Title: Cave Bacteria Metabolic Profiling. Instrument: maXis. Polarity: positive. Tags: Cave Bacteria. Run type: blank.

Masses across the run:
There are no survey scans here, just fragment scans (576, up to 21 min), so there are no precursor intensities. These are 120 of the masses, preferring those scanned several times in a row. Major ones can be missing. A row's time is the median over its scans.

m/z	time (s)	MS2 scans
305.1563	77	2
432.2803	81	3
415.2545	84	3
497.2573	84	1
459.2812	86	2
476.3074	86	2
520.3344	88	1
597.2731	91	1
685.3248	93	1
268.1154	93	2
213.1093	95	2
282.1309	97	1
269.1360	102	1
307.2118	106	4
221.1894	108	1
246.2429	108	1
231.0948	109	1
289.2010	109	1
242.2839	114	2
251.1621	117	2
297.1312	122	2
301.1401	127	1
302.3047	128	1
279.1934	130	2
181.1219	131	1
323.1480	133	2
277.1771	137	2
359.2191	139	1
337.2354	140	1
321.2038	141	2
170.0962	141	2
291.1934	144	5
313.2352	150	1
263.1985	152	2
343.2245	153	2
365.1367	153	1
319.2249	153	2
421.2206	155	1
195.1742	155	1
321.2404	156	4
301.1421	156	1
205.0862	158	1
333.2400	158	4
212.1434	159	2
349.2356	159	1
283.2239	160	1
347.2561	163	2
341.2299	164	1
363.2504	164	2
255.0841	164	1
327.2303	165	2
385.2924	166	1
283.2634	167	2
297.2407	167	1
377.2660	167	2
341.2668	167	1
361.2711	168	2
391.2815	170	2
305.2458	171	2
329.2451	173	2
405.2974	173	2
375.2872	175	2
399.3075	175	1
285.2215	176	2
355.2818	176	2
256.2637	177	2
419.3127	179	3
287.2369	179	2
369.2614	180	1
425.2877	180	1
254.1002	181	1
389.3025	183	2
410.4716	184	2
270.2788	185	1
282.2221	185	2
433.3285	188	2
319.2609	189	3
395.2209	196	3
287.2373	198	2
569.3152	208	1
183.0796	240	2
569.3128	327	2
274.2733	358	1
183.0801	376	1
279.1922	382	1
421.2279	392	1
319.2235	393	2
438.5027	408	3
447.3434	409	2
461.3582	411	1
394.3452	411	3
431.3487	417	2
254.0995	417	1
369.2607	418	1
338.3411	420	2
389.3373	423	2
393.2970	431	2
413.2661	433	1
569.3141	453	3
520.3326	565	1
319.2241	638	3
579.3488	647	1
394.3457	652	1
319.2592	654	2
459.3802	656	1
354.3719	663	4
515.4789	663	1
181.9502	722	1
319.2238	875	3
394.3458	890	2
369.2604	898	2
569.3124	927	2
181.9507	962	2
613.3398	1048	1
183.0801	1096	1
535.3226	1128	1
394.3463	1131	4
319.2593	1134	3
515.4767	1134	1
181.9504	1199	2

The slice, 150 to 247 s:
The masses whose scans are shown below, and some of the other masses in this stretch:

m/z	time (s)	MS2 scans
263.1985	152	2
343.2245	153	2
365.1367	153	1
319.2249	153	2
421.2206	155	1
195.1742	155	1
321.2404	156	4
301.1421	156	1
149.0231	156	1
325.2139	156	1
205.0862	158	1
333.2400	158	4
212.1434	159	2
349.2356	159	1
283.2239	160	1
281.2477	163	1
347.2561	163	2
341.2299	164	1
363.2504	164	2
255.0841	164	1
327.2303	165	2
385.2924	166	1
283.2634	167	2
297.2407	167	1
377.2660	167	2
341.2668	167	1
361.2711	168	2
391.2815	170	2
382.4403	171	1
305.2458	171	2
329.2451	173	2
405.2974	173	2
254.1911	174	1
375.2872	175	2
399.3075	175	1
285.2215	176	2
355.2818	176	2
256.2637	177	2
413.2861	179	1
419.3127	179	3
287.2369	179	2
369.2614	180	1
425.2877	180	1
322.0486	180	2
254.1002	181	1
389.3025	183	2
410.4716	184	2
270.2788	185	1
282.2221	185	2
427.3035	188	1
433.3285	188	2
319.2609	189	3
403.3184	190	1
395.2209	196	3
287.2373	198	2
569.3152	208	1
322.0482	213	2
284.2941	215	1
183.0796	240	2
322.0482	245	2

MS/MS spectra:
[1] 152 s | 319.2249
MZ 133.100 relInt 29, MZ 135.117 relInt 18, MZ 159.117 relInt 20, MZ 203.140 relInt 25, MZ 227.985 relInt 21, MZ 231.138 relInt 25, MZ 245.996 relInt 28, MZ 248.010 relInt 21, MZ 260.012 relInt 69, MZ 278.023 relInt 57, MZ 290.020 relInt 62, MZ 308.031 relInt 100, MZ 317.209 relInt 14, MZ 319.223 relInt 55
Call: Tentative composition C20H31O3+. This scan alone may not settle the call. Some main peaks are unassigned, so the spectrum may be mixed.

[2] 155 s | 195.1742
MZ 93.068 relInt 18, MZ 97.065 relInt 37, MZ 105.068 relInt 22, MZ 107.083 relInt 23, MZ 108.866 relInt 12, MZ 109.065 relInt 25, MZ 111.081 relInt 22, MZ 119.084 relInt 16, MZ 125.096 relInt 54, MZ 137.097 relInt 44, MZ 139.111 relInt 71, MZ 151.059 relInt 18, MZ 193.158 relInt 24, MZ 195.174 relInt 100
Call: Ion C13H23O+, likely [M+H]+ of C13H22O; structure open.

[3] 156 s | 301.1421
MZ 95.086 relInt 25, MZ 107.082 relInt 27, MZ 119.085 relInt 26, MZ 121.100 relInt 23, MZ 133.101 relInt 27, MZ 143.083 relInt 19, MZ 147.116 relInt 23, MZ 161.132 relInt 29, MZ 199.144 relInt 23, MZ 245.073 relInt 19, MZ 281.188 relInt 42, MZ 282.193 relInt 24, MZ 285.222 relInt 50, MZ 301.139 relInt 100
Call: Tentative composition C13H21N2O6+. The call may need more than this one scan.

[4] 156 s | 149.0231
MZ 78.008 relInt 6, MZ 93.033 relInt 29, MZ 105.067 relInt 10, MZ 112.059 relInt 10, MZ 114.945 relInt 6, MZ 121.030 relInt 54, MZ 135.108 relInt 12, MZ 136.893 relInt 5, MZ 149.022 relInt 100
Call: Ion formula C8H5O3+; adduct and structure open. Confidence 0.99.
Peaks:
93.033 = C6H5O+ (loss of C2O2)
121.030 = C7H5O2+ (loss of CO)
149.022 = precursor

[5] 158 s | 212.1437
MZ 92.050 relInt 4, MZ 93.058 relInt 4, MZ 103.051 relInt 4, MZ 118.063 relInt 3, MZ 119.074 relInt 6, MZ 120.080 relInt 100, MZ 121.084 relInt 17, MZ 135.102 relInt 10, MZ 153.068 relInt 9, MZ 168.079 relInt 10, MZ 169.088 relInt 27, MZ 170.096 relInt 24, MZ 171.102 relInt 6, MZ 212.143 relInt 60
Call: Ion formula C15H18N+; adduct and structure open. Confidence 1.00. Class: Benzene and substituted derivatives.
Peaks:
92.050 = C6H6N+
120.080 = C8H10N+ (loss of C7H8)
170.096 = C12H12N+ (loss of C3H6)
212.143 = precursor

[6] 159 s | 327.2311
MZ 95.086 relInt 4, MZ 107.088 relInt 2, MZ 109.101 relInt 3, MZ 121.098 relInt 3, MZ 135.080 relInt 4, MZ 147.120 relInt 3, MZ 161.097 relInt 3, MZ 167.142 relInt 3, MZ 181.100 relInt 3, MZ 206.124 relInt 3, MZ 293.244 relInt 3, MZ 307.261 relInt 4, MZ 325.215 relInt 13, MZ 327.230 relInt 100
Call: Tentative composition C22H31O2+.

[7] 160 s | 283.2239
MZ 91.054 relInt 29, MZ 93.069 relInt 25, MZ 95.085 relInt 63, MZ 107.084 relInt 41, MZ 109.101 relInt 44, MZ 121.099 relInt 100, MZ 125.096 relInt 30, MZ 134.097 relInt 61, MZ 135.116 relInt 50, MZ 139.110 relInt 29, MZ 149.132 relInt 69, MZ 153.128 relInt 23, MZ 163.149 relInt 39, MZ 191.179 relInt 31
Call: Low-mass fragments fit 163.149 C12H19+. Candidate ion formulas, none certain: C17H31O3+, score 0.33. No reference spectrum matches.

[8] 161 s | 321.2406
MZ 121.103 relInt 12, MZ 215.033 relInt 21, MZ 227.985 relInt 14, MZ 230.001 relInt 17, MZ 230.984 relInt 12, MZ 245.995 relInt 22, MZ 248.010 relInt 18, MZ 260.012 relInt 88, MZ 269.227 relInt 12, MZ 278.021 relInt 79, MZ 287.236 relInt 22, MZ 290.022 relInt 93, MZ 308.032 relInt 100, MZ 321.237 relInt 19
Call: Tentative composition C18H34NaO3+. This scan alone may not settle the call. Some main peaks are unassigned, so the spectrum may be mixed.

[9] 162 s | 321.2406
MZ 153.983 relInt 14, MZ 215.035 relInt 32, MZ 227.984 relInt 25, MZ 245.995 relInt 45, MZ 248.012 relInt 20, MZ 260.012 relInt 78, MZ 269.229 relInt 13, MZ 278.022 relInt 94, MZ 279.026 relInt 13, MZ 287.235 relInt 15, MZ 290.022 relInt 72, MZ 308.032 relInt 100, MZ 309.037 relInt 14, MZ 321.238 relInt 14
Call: Tentative composition C18H34NaO3+. This scan alone may not settle the call. Some main peaks are unassigned, so the spectrum may be mixed.

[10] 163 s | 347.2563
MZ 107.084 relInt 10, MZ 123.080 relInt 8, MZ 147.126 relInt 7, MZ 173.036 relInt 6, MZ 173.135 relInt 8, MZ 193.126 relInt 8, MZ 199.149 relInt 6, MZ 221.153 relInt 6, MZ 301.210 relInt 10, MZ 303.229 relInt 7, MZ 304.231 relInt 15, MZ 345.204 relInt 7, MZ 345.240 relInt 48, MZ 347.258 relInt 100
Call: Low-mass fragments fit 147.126 C5H15N4O+. No confident formula. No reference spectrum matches.

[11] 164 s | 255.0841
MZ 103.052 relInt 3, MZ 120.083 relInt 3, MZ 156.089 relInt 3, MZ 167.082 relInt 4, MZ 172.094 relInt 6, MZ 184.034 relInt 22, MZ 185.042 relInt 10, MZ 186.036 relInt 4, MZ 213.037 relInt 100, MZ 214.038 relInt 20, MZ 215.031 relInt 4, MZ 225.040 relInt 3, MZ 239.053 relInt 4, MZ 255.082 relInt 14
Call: [M+H]+ of C16H14OS, probably 2-Isopropylthioxanthone, CC(C)c1ccc2sc3ccccc3c(=O)c2c1. Confidence 0.77.
Candidates for C16H14OS [M+H]+, with the chance of each:
2-Isopropylthioxanthone, CC(C)c1ccc2sc3ccccc3c(=O)c2c1: 77%
none of these: 23%
Peaks:
185.042 = C12H9S+ (loss of C4H6O)
213.037 = C13H9OS+ (loss of C3H6)
255.082 = precursor

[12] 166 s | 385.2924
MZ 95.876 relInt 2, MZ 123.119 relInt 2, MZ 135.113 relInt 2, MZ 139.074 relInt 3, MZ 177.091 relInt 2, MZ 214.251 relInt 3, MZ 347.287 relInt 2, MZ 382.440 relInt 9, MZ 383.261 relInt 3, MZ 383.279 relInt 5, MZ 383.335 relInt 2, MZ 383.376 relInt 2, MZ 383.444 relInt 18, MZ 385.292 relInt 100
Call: Low-mass fragments fit 123.119 C9H15+. No confident formula. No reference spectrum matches.

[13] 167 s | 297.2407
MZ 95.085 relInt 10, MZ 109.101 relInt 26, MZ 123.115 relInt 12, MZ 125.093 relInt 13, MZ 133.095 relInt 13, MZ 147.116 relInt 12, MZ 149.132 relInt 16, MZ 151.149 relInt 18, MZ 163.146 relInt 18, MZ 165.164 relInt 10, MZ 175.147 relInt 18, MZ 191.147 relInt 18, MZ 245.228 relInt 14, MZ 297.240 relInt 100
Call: Tentative composition C18H33O3+.

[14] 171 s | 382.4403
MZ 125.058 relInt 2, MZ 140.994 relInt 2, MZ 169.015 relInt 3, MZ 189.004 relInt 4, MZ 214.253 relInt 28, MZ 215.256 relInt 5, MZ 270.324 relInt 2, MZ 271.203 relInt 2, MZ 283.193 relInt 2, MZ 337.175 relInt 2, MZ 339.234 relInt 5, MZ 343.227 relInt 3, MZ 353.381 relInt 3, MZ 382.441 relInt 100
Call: Tentatively Didodecyl-dimethylammonium, CCCCCCCCCCCC[N+](C)(C)CCCCCCCCCCCC or a related isomer (C26H56N, [M]+). Confidence 0.58.
Candidates for C26H56N [M]+, with the chance of each:
Didodecyl-dimethylammonium, CCCCCCCCCCCC[N+](C)(C)CCCCCCCCCCCC: 31%
none of these: 69%
Peaks:
214.253 = C14H32N+
382.441 = precursor

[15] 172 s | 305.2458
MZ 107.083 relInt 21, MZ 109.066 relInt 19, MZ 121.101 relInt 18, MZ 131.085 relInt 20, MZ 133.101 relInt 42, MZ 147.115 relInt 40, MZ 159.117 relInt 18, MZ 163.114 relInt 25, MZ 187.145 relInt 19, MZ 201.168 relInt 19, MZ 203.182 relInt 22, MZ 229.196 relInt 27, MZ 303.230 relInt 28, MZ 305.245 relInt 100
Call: Ion formula C20H33O2+; adduct and structure open. Confidence 0.98.
Peaks:
109.066 = C7H9O+
121.101 = C9H13+
131.085 = C10H11+
133.101 = C10H13+
147.115 = C11H15+
159.117 = C12H15+
203.182 = C15H23+
229.196 = C17H25+ (loss of C3H8O2)
305.245 = precursor

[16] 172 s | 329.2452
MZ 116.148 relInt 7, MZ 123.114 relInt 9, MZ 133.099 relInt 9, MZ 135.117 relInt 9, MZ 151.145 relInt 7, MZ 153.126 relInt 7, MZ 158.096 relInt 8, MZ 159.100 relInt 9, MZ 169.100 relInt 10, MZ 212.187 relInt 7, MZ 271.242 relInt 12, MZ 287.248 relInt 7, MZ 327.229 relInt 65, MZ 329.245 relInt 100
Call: No confident formula. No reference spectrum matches.

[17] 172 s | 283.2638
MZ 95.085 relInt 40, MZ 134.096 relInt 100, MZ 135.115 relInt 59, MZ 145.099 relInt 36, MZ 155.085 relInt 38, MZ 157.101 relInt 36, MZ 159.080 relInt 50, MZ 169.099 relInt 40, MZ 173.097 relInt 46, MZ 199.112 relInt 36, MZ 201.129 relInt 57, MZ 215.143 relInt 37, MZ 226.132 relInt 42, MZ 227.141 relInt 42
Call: Ion formula C18H35O2+; adduct and structure open. This scan alone may not settle the call. Some main peaks are unassigned, so the spectrum may be mixed.

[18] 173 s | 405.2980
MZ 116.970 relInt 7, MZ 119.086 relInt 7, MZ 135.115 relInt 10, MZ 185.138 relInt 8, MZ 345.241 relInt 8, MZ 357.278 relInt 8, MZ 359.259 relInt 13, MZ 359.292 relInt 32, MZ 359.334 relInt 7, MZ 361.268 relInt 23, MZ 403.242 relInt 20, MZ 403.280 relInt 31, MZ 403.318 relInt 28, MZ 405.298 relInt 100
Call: Losses from the precursor: CH2O2 to 359.292, C2H6O to 359.259. No confident formula. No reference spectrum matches.

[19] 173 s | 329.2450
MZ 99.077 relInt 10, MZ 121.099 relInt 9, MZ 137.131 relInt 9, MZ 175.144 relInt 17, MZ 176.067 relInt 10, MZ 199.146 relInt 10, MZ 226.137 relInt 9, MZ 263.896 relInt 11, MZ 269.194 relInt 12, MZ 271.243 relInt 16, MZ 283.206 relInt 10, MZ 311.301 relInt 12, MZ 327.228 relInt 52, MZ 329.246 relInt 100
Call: No confident formula. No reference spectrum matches.

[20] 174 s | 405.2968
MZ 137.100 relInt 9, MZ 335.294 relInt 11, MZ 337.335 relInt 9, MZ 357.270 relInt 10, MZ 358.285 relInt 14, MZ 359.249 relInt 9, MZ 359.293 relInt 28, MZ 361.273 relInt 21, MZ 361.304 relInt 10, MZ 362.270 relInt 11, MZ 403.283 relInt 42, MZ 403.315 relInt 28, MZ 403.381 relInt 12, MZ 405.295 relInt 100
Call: Losses from the precursor: CO2 to 361.304, CH2O2 to 359.293. No confident formula. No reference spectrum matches.

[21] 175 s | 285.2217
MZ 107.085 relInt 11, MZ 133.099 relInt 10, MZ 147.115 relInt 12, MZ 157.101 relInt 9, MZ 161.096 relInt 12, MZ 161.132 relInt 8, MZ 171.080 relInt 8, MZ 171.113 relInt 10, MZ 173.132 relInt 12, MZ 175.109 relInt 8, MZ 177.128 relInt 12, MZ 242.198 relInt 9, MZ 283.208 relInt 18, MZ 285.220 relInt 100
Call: Tentative composition C20H29O+. Confidence 0.73.
Candidates for C20H28O [M+H]+, with the chance of each:
3,4-didehydro retinol, CC(C=CC1=C(C)C=CCC1(C)C)=CC=CC(C)=CCO: 12%
none of these: 88%
Peaks:
107.085 = C8H11+
147.115 = C11H15+
157.101 = C12H13+
161.096 = C11H13O+
161.132 = C12H17+
171.080 = C12H11O+
173.132 = C13H17+
177.128 = C12H17O+
285.220 = precursor

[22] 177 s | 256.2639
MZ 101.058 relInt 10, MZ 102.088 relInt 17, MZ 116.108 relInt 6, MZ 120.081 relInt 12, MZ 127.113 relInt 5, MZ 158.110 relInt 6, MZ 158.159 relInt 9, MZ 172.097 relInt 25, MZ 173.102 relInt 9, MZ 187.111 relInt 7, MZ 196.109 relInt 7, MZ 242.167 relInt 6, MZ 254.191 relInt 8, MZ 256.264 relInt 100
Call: No confident formula. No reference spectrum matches.

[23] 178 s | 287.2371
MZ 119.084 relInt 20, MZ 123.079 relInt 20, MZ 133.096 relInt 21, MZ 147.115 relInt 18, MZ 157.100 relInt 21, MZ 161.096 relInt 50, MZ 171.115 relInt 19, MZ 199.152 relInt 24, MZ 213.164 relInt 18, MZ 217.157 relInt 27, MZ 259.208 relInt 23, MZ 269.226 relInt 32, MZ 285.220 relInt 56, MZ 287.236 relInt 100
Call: Ion formula C20H31O+; adduct and structure open. Confidence 0.95.
Peaks:
119.084 = C9H11+
123.079 = C8H11O+
147.115 = C11H15+
157.100 = C12H13+
161.096 = C11H13O+
213.164 = C16H21+ (loss of C4H10O)
217.157 = C15H21O+ (loss of C5H10)
259.208 = C18H27O+ (loss of C2H4)
269.226 = C20H29+ (loss of H2O)
287.236 = precursor

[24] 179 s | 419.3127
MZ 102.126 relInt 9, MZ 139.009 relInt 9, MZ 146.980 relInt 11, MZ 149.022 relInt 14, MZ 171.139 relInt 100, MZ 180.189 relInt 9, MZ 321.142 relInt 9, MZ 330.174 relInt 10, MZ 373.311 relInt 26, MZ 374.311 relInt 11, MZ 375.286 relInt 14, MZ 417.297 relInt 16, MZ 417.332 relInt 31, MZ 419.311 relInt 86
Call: Losses from the precursor: CH2O2 to 373.311. No confident formula. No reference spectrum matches.

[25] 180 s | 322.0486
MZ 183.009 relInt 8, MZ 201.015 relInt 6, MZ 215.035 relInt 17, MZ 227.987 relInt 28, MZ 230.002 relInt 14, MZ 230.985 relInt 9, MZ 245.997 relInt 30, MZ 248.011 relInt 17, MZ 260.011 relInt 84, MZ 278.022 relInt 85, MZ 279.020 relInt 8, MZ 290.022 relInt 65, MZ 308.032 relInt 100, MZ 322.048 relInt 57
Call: Losses from the precursor: CH4O to 290.022. Candidate ion formulas, none certain: C13H12N3O5S+, score 0.65. The first would be C13H11N3O5S as [M+H]+. Under C13H12N3O5S+: peaks explained: 308.032 C12H10N3O5S+, 290.022 C12H8N3O4S+, 278.022 C11H8N3O4S+, 260.011 C11H6N3O3S+, 248.011 C10H6N3O3S+. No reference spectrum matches.

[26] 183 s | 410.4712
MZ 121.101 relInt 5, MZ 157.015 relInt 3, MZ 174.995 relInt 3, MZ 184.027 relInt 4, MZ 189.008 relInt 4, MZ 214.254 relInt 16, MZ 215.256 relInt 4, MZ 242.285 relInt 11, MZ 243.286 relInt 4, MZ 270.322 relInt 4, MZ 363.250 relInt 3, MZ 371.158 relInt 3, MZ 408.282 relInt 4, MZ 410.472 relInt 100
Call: Tentative composition C28H60N+.

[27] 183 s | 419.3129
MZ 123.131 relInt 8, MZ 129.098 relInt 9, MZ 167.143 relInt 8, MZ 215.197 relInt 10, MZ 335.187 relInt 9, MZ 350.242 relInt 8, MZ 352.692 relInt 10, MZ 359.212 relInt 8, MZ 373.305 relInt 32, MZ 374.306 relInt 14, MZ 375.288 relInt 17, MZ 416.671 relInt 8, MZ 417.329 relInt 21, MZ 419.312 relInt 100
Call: Losses from the precursor: CH2O2 to 373.305. No confident formula. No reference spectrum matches.

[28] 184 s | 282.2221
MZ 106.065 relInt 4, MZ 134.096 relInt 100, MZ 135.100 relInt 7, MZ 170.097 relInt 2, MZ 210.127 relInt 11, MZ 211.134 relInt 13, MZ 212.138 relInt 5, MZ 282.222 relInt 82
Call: [M+H]+ of C20H27N; best candidate, uncertain: N-phenyl-4-(2,4,4-trimethylpentan-2-yl)aniline, CC(C)(C)CC(C)(C)c1ccc(Nc2ccccc2)cc1. Confidence 0.58.
Candidates for C20H27N [M+H]+, with the chance of each:
N-phenyl-4-(2,4,4-trimethylpentan-2-yl)aniline, CC(C)(C)CC(C)(C)c1ccc(Nc2ccccc2)cc1: 58%
DBDPA, CC(C)(C)c1ccc(Nc2ccc(C(C)(C)C)cc2)cc1: 10%
4-(2-methylheptan-2-yl)-N-phenylaniline, CCCCCC(C)(C)c1ccc(Nc2ccccc2)cc1: 6%
none of these: 26%
Peaks:
134.096 = C9H12N+
210.127 = C15H16N+ (loss of C5H12)
282.222 = precursor

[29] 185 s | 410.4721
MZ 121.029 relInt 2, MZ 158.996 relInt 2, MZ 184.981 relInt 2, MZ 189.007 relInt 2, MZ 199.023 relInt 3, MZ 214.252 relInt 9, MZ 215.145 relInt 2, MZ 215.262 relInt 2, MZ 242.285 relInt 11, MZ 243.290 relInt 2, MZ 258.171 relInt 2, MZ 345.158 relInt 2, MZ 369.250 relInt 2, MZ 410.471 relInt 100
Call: Tentative composition C28H60N+.

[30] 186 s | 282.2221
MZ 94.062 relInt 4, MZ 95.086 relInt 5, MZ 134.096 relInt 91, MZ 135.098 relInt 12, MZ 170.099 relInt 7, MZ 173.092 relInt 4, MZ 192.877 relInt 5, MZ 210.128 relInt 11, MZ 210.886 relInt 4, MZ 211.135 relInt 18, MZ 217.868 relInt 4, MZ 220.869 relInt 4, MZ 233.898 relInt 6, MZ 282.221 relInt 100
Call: Tentatively DBDPA, CC(C)(C)c1ccc(Nc2ccc(C(C)(C)C)cc2)cc1 or a related isomer (C20H27N, [M+H]+). Confidence 0.65.
Candidates for C20H27N [M+H]+, with the chance of each:
DBDPA, CC(C)(C)c1ccc(Nc2ccc(C(C)(C)C)cc2)cc1: 43%
N-phenyl-4-(2,4,4-trimethylpentan-2-yl)aniline, CC(C)(C)CC(C)(C)c1ccc(Nc2ccccc2)cc1: 23%
none of these: 34%
Peaks:
95.086 = C7H11+
134.096 = C9H12N+
210.128 = C15H16N+ (loss of C5H12)
282.221 = precursor

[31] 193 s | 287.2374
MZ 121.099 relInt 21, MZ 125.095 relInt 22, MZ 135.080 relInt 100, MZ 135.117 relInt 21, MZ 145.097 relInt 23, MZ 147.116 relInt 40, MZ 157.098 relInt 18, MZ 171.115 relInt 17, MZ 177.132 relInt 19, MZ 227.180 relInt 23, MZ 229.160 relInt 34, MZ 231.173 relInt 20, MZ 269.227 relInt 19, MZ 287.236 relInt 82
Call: Ion formula C20H31O+; adduct and structure open. Confidence 0.98.
Peaks:
125.095 = C8H13O+
135.080 = C9H11O+
135.117 = C10H15+
147.116 = C11H15+
171.115 = C13H15+
227.180 = C17H23+ (loss of C3H8O)
229.160 = C16H21O+ (loss of C4H10)
231.173 = C16H23O+ (loss of C4H8)
269.227 = C20H29+ (loss of H2O)
287.236 = precursor

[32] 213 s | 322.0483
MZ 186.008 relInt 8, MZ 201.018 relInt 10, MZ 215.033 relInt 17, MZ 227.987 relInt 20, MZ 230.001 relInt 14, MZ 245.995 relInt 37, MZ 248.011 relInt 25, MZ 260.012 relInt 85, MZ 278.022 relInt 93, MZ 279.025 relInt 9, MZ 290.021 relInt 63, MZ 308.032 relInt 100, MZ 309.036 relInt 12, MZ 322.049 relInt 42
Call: Losses from the precursor: CH4O to 290.021. Candidate ion formulas, none certain: C13H12N3O5S+, score 0.58. The first would be C13H11N3O5S as [M+H]+. Under C13H12N3O5S+: peaks explained: 308.032 C12H10N3O5S+, 290.021 C12H8N3O4S+, 278.022 C11H8N3O4S+, 260.012 C11H6N3O3S+, 248.011 C10H6N3O3S+, 215.033 C12H7O4+. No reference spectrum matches.

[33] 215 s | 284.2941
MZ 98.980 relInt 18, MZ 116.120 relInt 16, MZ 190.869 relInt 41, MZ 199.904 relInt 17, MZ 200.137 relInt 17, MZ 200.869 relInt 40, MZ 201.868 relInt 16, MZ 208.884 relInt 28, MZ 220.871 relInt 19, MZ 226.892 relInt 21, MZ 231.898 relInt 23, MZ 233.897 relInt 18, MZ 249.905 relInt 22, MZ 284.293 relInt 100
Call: Tentative composition C18H38NO+. Some main peaks are unassigned, so the spectrum may be mixed.

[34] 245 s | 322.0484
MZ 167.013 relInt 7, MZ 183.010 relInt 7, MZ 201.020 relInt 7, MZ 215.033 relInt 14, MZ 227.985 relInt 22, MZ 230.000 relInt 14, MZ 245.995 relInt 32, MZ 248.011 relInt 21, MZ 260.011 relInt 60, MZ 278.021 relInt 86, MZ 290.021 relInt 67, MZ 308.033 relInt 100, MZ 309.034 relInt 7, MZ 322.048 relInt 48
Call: Losses from the precursor: CH4O to 290.021. Candidate ion formulas, none certain: C13H12N3O5S+, score 0.50. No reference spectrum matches.

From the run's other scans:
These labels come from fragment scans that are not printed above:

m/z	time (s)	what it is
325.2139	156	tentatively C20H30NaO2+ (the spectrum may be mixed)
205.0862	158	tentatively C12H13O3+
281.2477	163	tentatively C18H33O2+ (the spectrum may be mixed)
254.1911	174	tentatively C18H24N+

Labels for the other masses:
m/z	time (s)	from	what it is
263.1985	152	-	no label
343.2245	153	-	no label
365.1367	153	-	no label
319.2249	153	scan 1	tentatively C20H31O3+ (the spectrum may be mixed)
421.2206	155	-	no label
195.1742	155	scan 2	probably C13H22O [M+H]+
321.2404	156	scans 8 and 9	tentatively C18H34NaO3+ (the spectrum may be mixed)
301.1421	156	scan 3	tentatively C13H21N2O6+
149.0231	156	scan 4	C8H5O3+
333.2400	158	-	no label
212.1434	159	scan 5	C15H18N+
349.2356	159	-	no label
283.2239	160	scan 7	no label
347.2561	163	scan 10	no label
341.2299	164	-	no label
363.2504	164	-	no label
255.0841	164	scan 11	likely 2-Isopropylthioxanthone, C16H14OS [M+H]+, usually a lab contaminant
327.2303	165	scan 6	tentatively C22H31O2+
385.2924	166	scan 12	no label
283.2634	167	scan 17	probably C18H35O2+ (the spectrum may be mixed)
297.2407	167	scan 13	tentatively C18H33O3+
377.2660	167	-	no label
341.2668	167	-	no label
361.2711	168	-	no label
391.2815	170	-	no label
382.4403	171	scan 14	tentatively Didodecyl-dimethylammonium or an isomer, C26H56N [M]+, usually a lab contaminant
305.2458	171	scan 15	C20H33O2+
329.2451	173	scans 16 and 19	no label
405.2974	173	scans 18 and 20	no label
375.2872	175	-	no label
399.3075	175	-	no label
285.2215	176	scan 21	tentatively C20H29O+
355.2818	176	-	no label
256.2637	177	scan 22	no label
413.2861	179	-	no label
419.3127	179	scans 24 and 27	no label
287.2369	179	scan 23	C20H31O+
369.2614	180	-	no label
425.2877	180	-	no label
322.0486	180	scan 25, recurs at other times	no label (perhaps background, or a peak's tail)
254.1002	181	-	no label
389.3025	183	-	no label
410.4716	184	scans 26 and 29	tentatively C28H60N+
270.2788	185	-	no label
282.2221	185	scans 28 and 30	tentatively N-phenyl-4-(2,4,4-trimethylpentan-2-yl)aniline, C20H27N [M+H]+, usually a lab contaminant
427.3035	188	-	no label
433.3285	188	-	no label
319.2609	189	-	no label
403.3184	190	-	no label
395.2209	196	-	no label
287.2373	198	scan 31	C20H31O+
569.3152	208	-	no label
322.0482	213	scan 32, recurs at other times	no label (perhaps background, or a peak's tail)
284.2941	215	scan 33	tentatively C18H38NO+ (the spectrum may be mixed)
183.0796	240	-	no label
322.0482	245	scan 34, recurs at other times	no label (perhaps background, or a peak's tail)